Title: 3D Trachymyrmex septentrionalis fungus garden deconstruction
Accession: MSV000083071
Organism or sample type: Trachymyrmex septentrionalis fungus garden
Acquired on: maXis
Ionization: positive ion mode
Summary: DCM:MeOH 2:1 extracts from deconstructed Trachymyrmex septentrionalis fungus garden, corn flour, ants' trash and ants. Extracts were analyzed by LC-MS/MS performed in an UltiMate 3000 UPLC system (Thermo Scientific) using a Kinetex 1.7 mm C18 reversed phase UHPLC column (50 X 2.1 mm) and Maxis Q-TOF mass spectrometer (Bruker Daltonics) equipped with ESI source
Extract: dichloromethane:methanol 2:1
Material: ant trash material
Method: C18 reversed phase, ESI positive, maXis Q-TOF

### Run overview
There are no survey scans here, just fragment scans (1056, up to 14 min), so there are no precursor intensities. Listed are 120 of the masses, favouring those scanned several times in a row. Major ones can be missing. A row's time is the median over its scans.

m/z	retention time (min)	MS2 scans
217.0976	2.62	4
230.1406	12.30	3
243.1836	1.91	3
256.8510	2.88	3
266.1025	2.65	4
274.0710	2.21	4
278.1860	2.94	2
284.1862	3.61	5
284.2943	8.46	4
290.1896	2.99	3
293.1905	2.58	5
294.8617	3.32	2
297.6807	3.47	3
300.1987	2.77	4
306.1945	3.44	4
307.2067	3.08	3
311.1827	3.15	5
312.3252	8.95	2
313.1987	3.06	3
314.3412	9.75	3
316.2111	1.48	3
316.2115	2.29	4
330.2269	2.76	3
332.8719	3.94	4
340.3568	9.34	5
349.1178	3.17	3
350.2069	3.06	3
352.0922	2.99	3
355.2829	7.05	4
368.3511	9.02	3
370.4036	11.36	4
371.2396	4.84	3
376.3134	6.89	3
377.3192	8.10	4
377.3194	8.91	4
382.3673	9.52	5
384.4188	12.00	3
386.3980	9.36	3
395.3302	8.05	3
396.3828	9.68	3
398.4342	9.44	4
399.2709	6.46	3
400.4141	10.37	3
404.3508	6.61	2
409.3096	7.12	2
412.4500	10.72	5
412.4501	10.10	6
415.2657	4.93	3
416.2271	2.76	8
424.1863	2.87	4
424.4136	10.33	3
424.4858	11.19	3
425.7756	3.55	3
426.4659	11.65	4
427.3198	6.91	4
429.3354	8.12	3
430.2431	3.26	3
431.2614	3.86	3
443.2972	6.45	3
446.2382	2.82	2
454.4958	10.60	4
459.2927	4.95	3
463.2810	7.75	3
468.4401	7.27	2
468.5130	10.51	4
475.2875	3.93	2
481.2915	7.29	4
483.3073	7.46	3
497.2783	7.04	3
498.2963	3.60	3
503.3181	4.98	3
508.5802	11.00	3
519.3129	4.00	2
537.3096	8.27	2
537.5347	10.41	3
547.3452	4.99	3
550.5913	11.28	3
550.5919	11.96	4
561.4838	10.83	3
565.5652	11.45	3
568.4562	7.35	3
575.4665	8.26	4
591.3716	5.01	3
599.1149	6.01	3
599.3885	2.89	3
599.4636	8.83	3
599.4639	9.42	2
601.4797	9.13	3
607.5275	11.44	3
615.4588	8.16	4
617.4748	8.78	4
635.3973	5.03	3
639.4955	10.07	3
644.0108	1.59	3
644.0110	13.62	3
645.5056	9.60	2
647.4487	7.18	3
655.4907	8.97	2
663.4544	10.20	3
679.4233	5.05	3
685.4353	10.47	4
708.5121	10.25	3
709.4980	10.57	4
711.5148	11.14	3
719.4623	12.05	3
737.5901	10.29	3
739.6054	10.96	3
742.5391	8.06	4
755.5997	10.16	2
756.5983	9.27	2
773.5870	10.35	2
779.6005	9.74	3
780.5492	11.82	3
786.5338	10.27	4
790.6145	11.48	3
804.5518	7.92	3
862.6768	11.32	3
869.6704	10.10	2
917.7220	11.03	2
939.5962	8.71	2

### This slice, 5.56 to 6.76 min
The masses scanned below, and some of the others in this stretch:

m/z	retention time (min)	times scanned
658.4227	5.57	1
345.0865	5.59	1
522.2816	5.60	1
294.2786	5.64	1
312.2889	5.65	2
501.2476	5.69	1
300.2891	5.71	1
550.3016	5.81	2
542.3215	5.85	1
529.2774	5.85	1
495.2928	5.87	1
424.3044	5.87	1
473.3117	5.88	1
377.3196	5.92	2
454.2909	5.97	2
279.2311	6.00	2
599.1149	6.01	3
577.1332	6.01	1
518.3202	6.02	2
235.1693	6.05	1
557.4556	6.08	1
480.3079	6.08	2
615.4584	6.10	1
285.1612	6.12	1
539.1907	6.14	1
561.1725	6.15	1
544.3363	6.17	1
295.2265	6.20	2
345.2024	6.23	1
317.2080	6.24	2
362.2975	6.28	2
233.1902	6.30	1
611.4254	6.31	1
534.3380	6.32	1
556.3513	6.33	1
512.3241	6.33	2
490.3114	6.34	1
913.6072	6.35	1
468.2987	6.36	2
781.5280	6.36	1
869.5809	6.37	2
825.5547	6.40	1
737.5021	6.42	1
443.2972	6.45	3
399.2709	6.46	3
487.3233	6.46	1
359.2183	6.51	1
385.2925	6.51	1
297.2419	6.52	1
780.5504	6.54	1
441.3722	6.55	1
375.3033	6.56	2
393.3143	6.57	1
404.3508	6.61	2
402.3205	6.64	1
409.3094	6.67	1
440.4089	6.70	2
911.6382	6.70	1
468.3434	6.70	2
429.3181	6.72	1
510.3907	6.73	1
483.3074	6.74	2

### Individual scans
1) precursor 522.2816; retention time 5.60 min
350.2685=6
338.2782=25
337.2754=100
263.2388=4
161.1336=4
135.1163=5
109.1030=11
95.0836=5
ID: The ion is C24H45NO9P+. (p = 0.99). Likely class: Glycerophospholipids.
Peak formulas, by exact mass:
135.1163 C10H15+
161.1336 C12H17+
263.2388 C18H31O+
337.2754 C21H37O3+
350.2685 C21H36NO3+

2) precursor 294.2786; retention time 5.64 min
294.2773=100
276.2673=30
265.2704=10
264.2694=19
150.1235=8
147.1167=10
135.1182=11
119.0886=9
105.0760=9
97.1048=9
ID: Mass differences fit CH2O to 264.2694. Small ions: 135.1182 C10H15+.

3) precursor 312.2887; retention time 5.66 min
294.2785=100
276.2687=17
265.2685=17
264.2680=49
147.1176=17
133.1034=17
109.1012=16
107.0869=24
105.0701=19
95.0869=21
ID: Tentatively the lipid SPB 19:2;O2 (C19H37NO2, [M+H]+). (p = 0.65).
Peak formulas, by exact mass:
95.0869 C7H11+
105.0701 C8H9+
107.0869 C8H11+
109.1012 C8H13+
147.1176 C11H15+
264.2680 C18H34N+ (CH4O2 lost)
276.2687 C19H34N+ (2 H2O lost)
294.2785 C19H36NO+ (H2O lost)

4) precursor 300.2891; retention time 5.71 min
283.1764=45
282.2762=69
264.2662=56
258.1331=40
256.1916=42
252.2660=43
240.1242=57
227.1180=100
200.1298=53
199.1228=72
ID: Tentative composition C18H38NO2+. Much of the strong signal is not assigned to this ion.

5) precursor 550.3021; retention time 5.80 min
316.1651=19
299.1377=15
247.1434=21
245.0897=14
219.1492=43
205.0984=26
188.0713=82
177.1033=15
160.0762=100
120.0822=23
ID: Likely formula C30H39N5O5 ([M+H]+, ion C30H40N5O5+). (p = 0.81).
Peak formulas, by exact mass:
120.0822 C8H10N+
160.0762 C10H10NO+
177.1033 C10H13N2O+
188.0713 C11H10NO2+
205.0984 C11H13N2O2+
219.1492 C13H19N2O+
245.0897 C8H13N4O5+
316.1651 C17H22N3O3+

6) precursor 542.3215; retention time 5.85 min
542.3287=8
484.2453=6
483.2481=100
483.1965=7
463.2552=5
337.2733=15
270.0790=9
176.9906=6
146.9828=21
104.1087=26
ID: Tentatively the lipid LPC 18:2 (C26H50NO7P, [M+Na]+). A better scan would help confirm this. (p = 0.54).
Peak formulas, by exact mass:
146.9828 C2H5NaO4P+
483.2481 C23H41NaO7P+ (C3H9N lost)
484.2453 C22H40NNaO7P+ (C4H10 lost)
542.3287 precursor

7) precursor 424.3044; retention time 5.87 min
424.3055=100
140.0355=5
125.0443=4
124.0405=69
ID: The ion is C24H42NO5+. (p = 0.91).
Peak formulas, by exact mass:
124.0405 C6H6NO2+
140.0355 C6H6NO3+
424.3055 precursor

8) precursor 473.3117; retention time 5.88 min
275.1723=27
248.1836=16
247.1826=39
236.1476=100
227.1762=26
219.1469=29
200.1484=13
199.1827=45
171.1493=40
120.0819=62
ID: Small ions: 120.0819 C8H10N+. Commonly read as 120.0819 (phenylalanine immonium), though other structures fit.

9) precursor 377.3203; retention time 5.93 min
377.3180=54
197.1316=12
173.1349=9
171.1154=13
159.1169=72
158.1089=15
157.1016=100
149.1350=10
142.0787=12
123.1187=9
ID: Formula candidates: C28H41+ 0.77. Under C28H41+: fragment formulas: 197.1316 C15H17+, 159.1169 C12H15+, 157.1016 C12H13+.

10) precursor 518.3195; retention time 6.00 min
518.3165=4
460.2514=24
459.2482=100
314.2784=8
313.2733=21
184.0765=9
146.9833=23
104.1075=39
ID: Lipid LPC 16:0 (C24H50NO7P, [M+Na]+); chains and positions are not fixed. (p = 0.96).
Peak formulas, by exact mass:
104.1075 C5H14NO+
184.0765 C12H10NO+
313.2733 C19H37O3+
459.2482 C21H41NaO7P+ (C3H9N lost)

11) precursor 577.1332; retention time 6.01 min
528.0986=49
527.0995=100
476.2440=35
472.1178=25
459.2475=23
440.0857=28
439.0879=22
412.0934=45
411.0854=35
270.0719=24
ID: Likely formula C30H24O12 ([M+H]+, ion C30H25O12+). (p = 0.90).
Ranked candidates for C30H24O12 [M+H]+:
0.47 Remisporine B, COC(=O)C1(O)OC2(C(=O)OC)c3c(oc4cc(C)cc(O)c4c3=O)C3c4c(oc5cc(C)cc(O)c5c4=O)CC1C32
0.03 COC1=C(C2C(=O)c3c(O)cc4c(c3C(=O)C2OC)C(=O)OC(C)C4)C(=O)c2c(O)cc3c(c2C1=O)C(=O)OC(C)C3
0.50 none of these
Peak formulas, by exact mass:
411.0854 C25H15O6+
412.0934 C25H16O6+•
439.0879 C19H19O12+
472.1178 C27H20O8+•
527.0995 C29H19O10+

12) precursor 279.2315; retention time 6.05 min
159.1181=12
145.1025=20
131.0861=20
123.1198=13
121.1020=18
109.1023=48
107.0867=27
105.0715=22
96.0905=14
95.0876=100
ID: The ion is C18H31O2+. A better scan would help confirm this. Much of the strong signal is not assigned to this ion.

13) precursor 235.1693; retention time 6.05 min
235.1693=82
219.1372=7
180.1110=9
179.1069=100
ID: 3,5-Ditert-butyl-4-hydroxybenzaldehyde, CC(C)(C)c1cc(C=O)cc(C(C)(C)C)c1O; C15H22O2, [M+H]+. No standard was run. (p = 0.91).
Ranked candidates for C15H22O2 [M+H]+:
0.91 3,5-Ditert-butyl-4-hydroxybenzaldehyde, CC(C)(C)c1cc(C=O)cc(C(C)(C)C)c1O
0.05 3,5-Di-tert-butylsalicylaldehyde, CC(C)(C)c1cc(C=O)c(O)c(C(C)(C)C)c1
0.04 none of these
Peak formulas, by exact mass:
179.1069 C11H15O2+ (piece *c1cc(C=O)cc(C(C)(C)C)c1O)
219.1372 C14H19O2+ (CH4 lost)
235.1693 precursor

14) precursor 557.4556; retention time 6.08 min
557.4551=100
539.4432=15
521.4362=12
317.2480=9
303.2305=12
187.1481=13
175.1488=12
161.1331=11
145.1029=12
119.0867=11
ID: Tentative composition C36H61O4+. (p = 0.81).
Peak formulas, by exact mass:
119.0867 C9H11+
161.1331 C12H17+
175.1488 C13H19+
187.1481 C14H19+
317.2480 C21H33O2+
521.4362 C36H57O2+ (2 H2O lost)
557.4551 precursor

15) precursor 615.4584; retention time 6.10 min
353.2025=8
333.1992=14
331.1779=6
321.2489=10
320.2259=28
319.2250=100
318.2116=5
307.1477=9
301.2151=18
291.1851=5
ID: The ion is C36H64NaO6+. A better scan would help confirm this. (p = 0.94).
Peak formulas, by exact mass:
319.2250 C18H32NaO3+

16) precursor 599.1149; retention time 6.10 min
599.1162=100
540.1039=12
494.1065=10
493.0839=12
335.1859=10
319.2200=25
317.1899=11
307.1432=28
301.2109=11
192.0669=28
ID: Comes out with scan 11, and together they fit one molecule, C30H24O12, as [M+H]+ there and [M+Na]+ here. So this ion is probably C30H24NaO12+.

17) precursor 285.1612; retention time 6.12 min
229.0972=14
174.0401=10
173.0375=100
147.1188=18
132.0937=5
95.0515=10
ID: Likely formula C15H25O3P ([M+H]+, ion C15H26O3P+). A better scan would help confirm this. (p = 0.78).
Peak formulas, by exact mass:
173.0375 C7H10O3P+

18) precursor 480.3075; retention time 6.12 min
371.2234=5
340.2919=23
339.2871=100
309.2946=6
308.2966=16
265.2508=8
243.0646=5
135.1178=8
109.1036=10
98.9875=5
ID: Lipid: LPE 18:1 (C23H46NO7P, [M+H]+).
Peak formulas, by exact mass:
135.1178 C10H15+
308.2966 C20H38NO+

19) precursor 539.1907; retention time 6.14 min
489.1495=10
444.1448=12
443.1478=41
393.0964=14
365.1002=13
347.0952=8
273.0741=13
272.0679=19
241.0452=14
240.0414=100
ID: Likely formula C29H30O10 ([M+H]+, ion C29H31O10+). (p = 0.83).
Ranked candidates for C29H30O10 [M+H]+:
0.16 Bisorbicillchaetone A, CC=CCCC(=O)C1=C(O)C2(C)C(=O)C(C)(O)C1C1C2c2oc3cc(C)cc(O)c3c(=O)c2C1(O)C(=O)OC
0.84 none of these
Peak formulas, by exact mass:
240.0414 C14H8O4+•
272.0679 C15H12O5+•
393.0964 C22H17O7+
443.1478 C27H23O6+
444.1448 C23H24O9+•

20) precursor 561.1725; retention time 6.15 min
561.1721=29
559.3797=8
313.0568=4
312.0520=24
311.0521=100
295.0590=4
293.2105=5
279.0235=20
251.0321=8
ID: Elutes with scan 19, and together they fit one molecule, C29H30O10, as [M+H]+ there and [M+Na]+ here. The ion is then C29H30NaO10+.
Peak formulas, by exact mass:
251.0321 C13H8NaO4+
311.0521 C15H12NaO6+
561.1721 precursor

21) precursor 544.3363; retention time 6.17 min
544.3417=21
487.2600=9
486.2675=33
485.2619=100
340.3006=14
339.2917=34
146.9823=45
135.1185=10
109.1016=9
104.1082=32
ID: Likely formula C26H52NO7P ([M+Na]+, ion C26H52NNaO7P+). (p = 0.91). Likely class: Glycerophospholipids. A better scan would help confirm this.
Peak formulas, by exact mass:
104.1082 C5H14NO+
109.1016 C8H13+
146.9823 C2H5NaO4P+
339.2917 C21H39O3+
485.2619 C23H43NaO7P+ (C3H9N lost)
544.3417 precursor

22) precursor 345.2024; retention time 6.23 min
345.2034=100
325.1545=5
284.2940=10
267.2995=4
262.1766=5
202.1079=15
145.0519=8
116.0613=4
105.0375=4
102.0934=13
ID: No confident match or formula.

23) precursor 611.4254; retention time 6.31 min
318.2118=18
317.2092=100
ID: Tentative composition C36H60NaO6+. (p = 0.66).
Peak formulas, by exact mass:
317.2092 C18H30NaO3+

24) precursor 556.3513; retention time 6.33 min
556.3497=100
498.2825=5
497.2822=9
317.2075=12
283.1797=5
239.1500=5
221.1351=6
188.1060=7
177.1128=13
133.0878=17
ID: Mass differences fit C3H9N to 497.2822.

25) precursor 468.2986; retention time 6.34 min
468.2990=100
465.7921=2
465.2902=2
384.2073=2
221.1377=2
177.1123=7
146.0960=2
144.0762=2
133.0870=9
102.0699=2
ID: Small ions: 144.0762 C5H10N3O2+, 133.0870 C6H13O3+. Commonly read as 133.0870 (polyethylene glycol unit), though other structures fit.

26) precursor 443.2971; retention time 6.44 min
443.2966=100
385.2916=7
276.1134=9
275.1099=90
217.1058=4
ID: Likely formula C22H44O7 ([M+Na]+, ion C22H44NaO7+). (p = 0.99).
Peak formulas, by exact mass:
217.1058 C8H18NaO5+
275.1099 C10H20NaO7+
385.2916 C20H42NaO5+ (C2H2O2 lost)
443.2966 precursor

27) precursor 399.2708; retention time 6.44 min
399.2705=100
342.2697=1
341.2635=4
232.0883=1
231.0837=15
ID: Likely formula C20H40O6 ([M+Na]+, ion C20H40NaO6+). (p = 0.92). Likely class: Carboxylic acids and derivatives.
Ranked candidates for C20H40O6 [M+Na]+:
0.12 2-[2-[2-(2-dodecoxyethoxy)ethoxy]ethoxy]acetic acid, CCCCCCCCCCCCOCCOCCOCCOCC(=O)O
0.88 none of these
Peak formulas, by exact mass:
231.0837 C8H16NaO6+
399.2705 precursor

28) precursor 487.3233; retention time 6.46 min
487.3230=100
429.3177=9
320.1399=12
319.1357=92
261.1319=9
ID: Likely formula C24H48O8 ([M+Na]+, ion C24H48NaO8+). (p = 0.99).
Ranked candidates for C24H48O8 [M+Na]+:
0.12 3,6,9,12,15,18-Hexaoxatriacontanoic acid, CCCCCCCCCCCCOCCOCCOCCOCCOCCOCC(=O)O
0.05 CCCCCCCCCCCCOC(=O)COCCOCCOCCOCCOCCO (in silico)
0.83 none of these
Peak formulas, by exact mass:
261.1319 C10H22NaO6+
319.1357 C12H24NaO8+
429.3177 C22H46NaO6+ (C2H2O2 lost)
487.3230 precursor

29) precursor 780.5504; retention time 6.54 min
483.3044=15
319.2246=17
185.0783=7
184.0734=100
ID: Lipid: PC 36:5 (C44H78NO8P, [M+H]+). Sum composition; the individual chains are not resolved.
Peak formulas, by exact mass:
184.0734 C5H15NO4P+

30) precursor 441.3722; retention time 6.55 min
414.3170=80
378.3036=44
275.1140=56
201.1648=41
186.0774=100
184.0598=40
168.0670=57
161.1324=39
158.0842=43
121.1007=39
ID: Small ions: 161.1324 C12H17+.

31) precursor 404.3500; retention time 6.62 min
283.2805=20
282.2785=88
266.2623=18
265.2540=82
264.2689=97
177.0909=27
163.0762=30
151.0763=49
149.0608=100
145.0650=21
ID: [M+H]+ of C26H45NO2; a weak lead is 2-(octadecylamino)-2-phenylacetic acid, CCCCCCCCCCCCCCCCCCNC(C(=O)O)c1ccccc1 or something close to it. (p = 0.59).
Ranked candidates for C26H45NO2 [M+H]+:
0.18 2-(octadecylamino)-2-phenylacetic acid, CCCCCCCCCCCCCCCCCCNC(C(=O)O)c1ccccc1
0.82 none of these
Peak formulas, by exact mass:
145.0650 C10H9O+
149.0608 C9H9O2+
151.0763 C9H11O2+
163.0762 C10H11O2+
177.0909 C11H13O2+
264.2689 C18H34N+
265.2540 C18H33O+
282.2785 C18H36NO+

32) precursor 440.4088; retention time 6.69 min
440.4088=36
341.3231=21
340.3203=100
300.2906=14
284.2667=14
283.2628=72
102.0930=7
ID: Likely formula C27H53NO3 ([M+H]+, ion C27H54NO3+). (p = 0.93).
Ranked candidates for C27H53NO3 [M+H]+:
0.20 CCCCCCCCCCCCCCCC(=O)OCCN1C(C)(C)CC(O)CC1(C)C (in silico)
0.80 none of these
Peak formulas, by exact mass:
283.2628 C18H35O2+
300.2906 C18H38NO2+
340.3203 C21H42NO2+
440.4088 precursor

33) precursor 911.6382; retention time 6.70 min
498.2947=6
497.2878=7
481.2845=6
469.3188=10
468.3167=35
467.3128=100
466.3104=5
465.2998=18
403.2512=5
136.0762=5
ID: Tentative composition C56H88NaO8+. A better scan would help confirm this. (p = 0.74).
Peak formulas, by exact mass:
403.2512 C24H35O5+
467.3128 C28H44NaO4+

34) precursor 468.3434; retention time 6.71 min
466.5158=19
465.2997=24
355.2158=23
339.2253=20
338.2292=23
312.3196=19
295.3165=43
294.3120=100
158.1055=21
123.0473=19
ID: The ion is C23H51NO6P+. A better scan would help confirm this.

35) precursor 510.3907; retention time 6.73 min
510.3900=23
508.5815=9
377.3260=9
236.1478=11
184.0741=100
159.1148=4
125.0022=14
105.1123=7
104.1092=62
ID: Likely formula C26H56NO6P ([M+H]+, ion C26H57NO6P+). A better scan would help confirm this. (p = 0.92).
Ranked candidates:
0.04 CCCCCCCCCCCCCCCCCOCC(COP(=O)([O-])OCC[N+](C)(C)C)OC as [M+H]+
0.04 1-O-Hexadecyl-2-O-ethyl-glycero-3-phosphocholine, CCCCCCCCCCCCCCCCOCC(COP(=O)(O)OCC[N+](C)(C)C)OCC as [M+H]+
0.03 CCCCCCCCCCCCCCCCCCC(OP(=O)(O)OCC[N+](C)(C)C)C(O)CO as [M+H]+
0.89 none of these
Peak formulas, by exact mass:
184.0741 C5H15NO4P+
510.3900 precursor

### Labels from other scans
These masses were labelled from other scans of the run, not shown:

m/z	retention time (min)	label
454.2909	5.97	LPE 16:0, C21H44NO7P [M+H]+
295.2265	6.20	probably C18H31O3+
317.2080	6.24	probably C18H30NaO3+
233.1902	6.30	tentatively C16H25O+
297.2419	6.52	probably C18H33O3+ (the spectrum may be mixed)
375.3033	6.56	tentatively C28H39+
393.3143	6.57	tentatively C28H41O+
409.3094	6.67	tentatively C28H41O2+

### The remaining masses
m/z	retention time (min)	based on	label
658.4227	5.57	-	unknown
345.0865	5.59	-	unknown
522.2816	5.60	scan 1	C24H45NO9P+
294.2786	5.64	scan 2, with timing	probably [M+H-H2O]+ of the molecule that gives 312.2889 (tentatively SPB 19:2;O2)
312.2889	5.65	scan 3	tentatively SPB 19:2;O2, C19H37NO2 [M+H]+
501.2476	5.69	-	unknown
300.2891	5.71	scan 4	tentatively C18H38NO2+ (the spectrum may be mixed)
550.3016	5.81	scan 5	probably C30H39N5O5 [M+H]+
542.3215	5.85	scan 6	tentatively LPC 18:2, C26H50NO7P [M+Na]+
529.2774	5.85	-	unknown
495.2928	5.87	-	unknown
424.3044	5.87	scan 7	C24H42NO5+
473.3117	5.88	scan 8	unknown
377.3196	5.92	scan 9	unknown
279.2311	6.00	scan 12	probably C18H31O2+ (the spectrum may be mixed)
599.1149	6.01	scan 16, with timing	probably [M+Na]+ of the molecule that gives 577.1332 (C30H24O12)
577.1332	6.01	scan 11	probably C30H24O12 [M+H]+
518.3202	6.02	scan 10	LPC 16:0, C24H50NO7P [M+Na]+
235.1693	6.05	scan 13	3,5-Ditert-butyl-4-hydroxybenzaldehyde, C15H22O2 [M+H]+, usually a lab contaminant
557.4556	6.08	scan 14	tentatively C36H61O4+
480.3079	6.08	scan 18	LPE 18:1, C23H46NO7P [M+H]+
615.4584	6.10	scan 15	probably C36H64NaO6+
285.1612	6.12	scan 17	probably C15H25O3P [M+H]+
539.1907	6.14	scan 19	probably C29H30O10 [M+H]+
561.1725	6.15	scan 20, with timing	probably [M+Na]+ of the molecule that gives 539.1907 (C29H30O10)
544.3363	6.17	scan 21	probably C26H52NO7P [M+Na]+
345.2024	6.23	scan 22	unknown
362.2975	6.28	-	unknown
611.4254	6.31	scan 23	tentatively C36H60NaO6+
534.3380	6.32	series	probably a PEG-type polymer or detergent, in a series 44.026 Da apart in neutral mass
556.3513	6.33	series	probably a PEG-type polymer or detergent, in a series 44.026 Da apart in neutral mass
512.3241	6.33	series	probably a PEG-type polymer or detergent, in a series 44.026 Da apart in neutral mass
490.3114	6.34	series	probably a PEG-type polymer or detergent, in a series 44.026 Da apart in neutral mass
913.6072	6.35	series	probably a PEG-type polymer or detergent, in a series 44.026 Da apart in neutral mass
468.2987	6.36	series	probably a PEG-type polymer or detergent, in a series 44.026 Da apart in neutral mass
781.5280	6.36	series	probably a PEG-type polymer or detergent, in a series 44.026 Da apart in neutral mass
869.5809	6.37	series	probably a PEG-type polymer or detergent, in a series 44.026 Da apart in neutral mass
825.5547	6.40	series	probably a PEG-type polymer or detergent, in a series 44.026 Da apart in neutral mass
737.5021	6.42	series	probably a PEG-type polymer or detergent, in a series 44.026 Da apart in neutral mass
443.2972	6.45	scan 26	probably C22H44O7 [M+Na]+
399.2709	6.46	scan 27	probably C20H40O6 [M+Na]+
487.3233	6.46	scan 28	probably C24H48O8 [M+Na]+
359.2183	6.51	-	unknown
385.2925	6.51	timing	probably [M+H-2H2O]+ of the molecule that gives 443.2972 (C22H44O7)
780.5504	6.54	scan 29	PC 36:5, C44H78NO8P [M+H]+
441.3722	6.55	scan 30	unknown
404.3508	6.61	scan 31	tentatively 2-(octadecylamino)-2-phenylacetic acid or an isomer, C26H45NO2 [M+H]+
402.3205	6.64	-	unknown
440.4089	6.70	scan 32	probably C27H53NO3 [M+H]+
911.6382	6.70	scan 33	tentatively C56H88NaO8+
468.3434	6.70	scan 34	probably C23H51NO6P+
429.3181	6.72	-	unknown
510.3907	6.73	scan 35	probably C26H56NO6P [M+H]+
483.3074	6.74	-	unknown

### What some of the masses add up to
- At 5.65 min, 2 masses probably come from one molecule, tentatively SPB 19:2;O2 (C19H37NO2): 312.2889 [M+H]+ and 294.2786 [M+H-H2O]+.
- At 6.01 min, 2 masses probably come from one molecule, C30H24O12: 577.1332 [M+H]+ and 599.1149 [M+Na]+.
- At 6.14 min, 2 masses probably come from one molecule, C29H30O10: 539.1907 [M+H]+ and 561.1725 [M+Na]+.
- At 6.45 min, 2 masses probably come from one molecule, C22H44O7: 443.2972 [M+Na]+ and 385.2925 [M+H-2H2O]+.